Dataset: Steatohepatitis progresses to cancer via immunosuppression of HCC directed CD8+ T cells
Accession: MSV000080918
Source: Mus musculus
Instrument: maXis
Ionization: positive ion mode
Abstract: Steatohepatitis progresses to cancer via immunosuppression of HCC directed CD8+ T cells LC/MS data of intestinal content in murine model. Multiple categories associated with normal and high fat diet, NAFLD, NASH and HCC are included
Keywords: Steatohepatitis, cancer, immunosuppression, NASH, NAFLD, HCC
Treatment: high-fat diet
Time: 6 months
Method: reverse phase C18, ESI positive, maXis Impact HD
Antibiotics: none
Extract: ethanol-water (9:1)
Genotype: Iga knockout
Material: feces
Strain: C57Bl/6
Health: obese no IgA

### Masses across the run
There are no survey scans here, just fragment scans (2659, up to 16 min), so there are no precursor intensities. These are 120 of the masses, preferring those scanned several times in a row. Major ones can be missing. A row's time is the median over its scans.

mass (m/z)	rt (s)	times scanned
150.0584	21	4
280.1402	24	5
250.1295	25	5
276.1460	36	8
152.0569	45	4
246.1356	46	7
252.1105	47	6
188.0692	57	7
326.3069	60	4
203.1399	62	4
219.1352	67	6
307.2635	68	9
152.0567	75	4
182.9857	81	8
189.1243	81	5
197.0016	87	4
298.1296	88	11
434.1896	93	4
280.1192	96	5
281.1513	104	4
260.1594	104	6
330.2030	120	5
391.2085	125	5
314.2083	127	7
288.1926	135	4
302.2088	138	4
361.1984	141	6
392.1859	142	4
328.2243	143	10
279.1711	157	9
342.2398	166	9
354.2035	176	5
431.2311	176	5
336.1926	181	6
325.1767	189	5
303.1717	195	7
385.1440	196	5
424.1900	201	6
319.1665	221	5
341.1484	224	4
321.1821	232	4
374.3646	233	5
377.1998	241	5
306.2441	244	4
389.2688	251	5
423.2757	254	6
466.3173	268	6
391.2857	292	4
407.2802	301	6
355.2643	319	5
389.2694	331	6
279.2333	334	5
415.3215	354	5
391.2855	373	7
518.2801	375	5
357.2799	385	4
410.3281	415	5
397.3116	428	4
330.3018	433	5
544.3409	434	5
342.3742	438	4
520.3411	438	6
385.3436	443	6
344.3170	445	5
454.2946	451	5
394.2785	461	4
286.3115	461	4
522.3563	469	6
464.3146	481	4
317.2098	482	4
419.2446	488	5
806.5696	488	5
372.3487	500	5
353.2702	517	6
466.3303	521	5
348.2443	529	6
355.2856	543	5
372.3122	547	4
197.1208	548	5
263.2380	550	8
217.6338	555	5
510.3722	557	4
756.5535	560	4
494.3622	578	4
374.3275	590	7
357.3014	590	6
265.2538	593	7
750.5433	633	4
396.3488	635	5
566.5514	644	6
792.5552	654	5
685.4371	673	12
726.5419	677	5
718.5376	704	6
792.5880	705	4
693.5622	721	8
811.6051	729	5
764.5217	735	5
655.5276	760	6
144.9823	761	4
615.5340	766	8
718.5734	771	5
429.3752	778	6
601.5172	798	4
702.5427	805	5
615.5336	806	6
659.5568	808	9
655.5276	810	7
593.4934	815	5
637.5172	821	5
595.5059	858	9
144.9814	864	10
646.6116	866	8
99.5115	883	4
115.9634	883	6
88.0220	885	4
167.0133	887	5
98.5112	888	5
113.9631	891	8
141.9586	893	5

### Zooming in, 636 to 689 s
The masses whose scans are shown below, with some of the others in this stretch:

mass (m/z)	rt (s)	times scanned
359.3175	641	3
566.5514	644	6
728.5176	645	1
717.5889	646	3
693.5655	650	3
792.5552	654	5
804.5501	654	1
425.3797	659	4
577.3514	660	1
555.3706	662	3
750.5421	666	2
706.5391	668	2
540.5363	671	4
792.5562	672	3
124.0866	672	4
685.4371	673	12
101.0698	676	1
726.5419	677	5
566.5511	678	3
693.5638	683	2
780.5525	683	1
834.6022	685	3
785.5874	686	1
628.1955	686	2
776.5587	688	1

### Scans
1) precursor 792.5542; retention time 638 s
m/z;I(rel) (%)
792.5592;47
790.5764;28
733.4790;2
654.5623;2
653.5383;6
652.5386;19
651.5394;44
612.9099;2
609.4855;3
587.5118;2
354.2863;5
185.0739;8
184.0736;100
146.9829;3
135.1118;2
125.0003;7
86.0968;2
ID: Composition C45H79NO8P+; not identified further. Confidence 0.97. Likely class: Glycerophospholipids.

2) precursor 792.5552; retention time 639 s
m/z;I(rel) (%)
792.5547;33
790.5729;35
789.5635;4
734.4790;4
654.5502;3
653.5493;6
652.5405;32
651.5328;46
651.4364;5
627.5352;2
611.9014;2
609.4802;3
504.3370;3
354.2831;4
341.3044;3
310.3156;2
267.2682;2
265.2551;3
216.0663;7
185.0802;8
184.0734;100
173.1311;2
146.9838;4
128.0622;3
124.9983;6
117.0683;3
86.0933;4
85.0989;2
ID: Assigned product ions: 652.5405 C39H75NO4P+, 185.0802 C9H13O4+, 184.0734 C5H15NO4P+. Composition C45H79NO8P+; not identified further. Confidence 0.97. Likely class: Glycerophospholipids.

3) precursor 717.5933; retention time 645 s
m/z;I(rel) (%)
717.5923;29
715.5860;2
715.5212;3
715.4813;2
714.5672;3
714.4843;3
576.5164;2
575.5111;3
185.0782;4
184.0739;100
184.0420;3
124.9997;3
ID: Level 3: SM 35:1;O2 | C40H81N2O6P | [M+H]+.

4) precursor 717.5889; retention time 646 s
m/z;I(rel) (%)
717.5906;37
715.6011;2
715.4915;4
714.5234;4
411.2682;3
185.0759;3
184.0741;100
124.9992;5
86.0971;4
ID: Fragments: 184.0741 C5H15NO4P+, 124.9992 C2H6O4P+. Fragments are those of a sphingomyelin. Mass fits SM 35:1;O2, C40H81N2O6P, as [M+H]+.

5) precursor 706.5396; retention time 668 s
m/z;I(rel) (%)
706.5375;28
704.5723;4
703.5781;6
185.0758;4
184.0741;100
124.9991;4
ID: Fragments are those of a phosphatidylcholine. Mass fits PC 30:0, C38H76NO8P, as [M+H]+.

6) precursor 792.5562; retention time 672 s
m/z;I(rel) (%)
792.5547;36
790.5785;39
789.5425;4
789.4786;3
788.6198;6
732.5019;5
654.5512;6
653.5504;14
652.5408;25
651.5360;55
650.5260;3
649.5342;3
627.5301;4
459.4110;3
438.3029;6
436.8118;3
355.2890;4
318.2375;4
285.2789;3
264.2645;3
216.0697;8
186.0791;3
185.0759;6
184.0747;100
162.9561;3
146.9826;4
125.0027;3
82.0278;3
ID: Precursor loses C2H8NO4P to 651.5360. Ion formula probably C45H79NO8P+. Confidence 0.75. Likely class: Glycerophospholipids.

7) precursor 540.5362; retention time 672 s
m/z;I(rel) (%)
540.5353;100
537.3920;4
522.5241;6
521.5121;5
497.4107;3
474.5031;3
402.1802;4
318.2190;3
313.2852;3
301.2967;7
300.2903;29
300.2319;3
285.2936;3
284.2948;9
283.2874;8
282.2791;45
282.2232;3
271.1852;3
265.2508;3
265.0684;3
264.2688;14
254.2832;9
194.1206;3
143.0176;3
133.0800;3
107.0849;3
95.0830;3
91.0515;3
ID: Composition C34H70NO3+; not identified further. Confidence 0.95.

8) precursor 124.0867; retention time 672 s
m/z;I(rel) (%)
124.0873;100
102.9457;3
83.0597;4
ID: Composition C6H10N3+; not identified further. A better scan would help confirm this. Confidence 0.96.

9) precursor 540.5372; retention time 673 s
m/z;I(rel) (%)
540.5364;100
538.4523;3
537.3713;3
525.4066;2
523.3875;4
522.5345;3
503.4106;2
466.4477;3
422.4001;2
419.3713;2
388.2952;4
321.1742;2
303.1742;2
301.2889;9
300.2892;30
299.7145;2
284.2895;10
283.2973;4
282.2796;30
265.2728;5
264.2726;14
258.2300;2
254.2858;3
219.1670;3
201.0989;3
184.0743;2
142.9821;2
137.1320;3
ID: Assigned ions: 300.2892 C18H38NO2+, 282.2796 C18H36NO+, 137.1320 C10H17+. Ion formula probably C34H70NO3+. Confidence 0.83.

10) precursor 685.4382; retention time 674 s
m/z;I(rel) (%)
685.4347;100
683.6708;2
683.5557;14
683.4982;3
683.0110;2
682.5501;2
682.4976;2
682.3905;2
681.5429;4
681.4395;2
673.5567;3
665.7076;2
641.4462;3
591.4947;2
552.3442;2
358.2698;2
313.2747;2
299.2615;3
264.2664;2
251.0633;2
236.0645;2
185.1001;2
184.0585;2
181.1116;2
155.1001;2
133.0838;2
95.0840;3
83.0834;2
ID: Precursor loses CO2 to 641.4462. Ion formula probably C42H63NaO4P+. Another ion of the same compound would help confirm this.

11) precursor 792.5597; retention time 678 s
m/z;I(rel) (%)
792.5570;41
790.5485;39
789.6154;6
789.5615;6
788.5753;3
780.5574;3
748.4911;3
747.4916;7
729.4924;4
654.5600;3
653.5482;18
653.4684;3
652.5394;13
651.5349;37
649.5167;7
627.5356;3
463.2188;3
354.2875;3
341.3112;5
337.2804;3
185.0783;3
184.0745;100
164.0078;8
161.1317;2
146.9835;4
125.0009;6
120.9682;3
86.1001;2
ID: Ion formula probably C45H79NO8P+. A better scan would help confirm this.

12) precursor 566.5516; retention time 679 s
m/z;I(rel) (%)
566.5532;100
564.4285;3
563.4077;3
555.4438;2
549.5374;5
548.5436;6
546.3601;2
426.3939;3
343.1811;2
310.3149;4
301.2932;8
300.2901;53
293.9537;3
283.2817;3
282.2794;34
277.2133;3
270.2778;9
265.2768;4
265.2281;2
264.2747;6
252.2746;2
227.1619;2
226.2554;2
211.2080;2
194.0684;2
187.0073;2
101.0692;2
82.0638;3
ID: A weak lead: Cer 36:1;O2, C36H71NO3, [M+H]+. A better scan would help confirm this. Confidence 0.54.

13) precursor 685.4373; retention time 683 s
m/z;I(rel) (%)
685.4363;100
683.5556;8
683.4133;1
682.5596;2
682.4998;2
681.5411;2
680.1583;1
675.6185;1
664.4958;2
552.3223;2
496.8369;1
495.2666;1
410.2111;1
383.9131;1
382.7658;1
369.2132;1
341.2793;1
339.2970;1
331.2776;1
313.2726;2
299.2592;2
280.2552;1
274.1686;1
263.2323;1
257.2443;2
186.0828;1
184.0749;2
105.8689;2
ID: Composition C42H63NaO4P+; not identified further. Another ion of the same compound would help confirm this.

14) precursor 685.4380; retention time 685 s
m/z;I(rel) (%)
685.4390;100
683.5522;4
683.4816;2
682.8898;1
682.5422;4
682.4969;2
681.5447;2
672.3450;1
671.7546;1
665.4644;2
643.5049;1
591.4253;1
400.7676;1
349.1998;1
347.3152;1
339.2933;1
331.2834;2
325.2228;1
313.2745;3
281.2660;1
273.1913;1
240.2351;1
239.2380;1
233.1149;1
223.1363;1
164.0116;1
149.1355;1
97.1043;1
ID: Composition C42H63NaO4P+; not identified further. Another ion of the same compound would help confirm this.

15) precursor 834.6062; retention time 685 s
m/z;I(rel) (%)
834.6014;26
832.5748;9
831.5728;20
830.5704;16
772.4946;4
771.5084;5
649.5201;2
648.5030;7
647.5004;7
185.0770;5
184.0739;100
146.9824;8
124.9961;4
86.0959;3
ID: Likely the lipid PC 40:6 (C48H84NO8P, [M+H]+). Confidence 0.81.

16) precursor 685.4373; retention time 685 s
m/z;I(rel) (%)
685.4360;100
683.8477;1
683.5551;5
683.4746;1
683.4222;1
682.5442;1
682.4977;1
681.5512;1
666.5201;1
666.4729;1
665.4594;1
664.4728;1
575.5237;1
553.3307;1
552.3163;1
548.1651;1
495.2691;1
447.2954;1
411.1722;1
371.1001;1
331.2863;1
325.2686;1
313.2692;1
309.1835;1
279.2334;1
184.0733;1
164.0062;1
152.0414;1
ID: Composition C42H63NaO4P+; not identified further. Another ion of the same compound would help confirm this.

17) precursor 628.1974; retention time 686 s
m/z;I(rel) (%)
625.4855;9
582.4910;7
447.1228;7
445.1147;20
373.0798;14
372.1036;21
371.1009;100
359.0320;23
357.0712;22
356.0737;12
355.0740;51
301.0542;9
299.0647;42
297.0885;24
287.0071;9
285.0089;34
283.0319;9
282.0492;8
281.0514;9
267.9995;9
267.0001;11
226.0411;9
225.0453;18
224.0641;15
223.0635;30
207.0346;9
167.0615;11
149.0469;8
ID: Likely siloxane background ion. Confidence 0.95.

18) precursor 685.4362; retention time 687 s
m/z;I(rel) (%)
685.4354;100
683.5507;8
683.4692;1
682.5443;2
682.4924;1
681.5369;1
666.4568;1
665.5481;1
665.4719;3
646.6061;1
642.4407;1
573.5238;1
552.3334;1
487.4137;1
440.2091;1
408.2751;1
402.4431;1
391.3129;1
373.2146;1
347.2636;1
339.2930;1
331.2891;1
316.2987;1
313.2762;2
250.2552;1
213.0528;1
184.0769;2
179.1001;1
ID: Ion formula probably C42H63NaO4P+. Another ion of the same compound would help confirm this.

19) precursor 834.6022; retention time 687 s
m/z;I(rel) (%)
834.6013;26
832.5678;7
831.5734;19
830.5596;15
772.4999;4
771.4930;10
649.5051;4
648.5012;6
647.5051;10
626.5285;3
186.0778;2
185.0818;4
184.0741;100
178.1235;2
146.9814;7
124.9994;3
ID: Likely the lipid PC 40:6 (C48H84NO8P, [M+H]+). Confidence 0.81.

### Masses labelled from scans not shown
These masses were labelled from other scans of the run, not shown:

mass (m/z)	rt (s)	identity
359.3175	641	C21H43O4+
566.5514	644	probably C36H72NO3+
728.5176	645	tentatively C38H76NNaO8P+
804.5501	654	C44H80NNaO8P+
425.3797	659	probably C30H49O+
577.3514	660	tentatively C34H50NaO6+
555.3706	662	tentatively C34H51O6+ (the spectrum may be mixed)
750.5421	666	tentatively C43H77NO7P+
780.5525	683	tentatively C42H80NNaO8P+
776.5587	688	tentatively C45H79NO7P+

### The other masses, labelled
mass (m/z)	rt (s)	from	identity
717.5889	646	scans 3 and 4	SM 35:1;O2, C40H81N2O6P [M+H]+
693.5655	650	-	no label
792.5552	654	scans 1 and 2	C45H79NO8P+
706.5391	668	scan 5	PC 30:0, C38H76NO8P [M+H]+
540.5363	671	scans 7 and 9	C34H70NO3+
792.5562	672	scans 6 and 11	tentatively C45H79NO8P+
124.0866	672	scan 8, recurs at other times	probably C6H10N3+ (perhaps background, or a peak's tail)
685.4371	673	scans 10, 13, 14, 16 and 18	tentatively C42H63NaO4P+
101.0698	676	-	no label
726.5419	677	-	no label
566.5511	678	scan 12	tentatively Cer 36:1;O2, C36H71NO3 [M+H]+
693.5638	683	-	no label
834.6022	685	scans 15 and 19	likely PC 40:6, C48H84NO8P [M+H]+
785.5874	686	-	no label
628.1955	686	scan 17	probably a siloxane background ion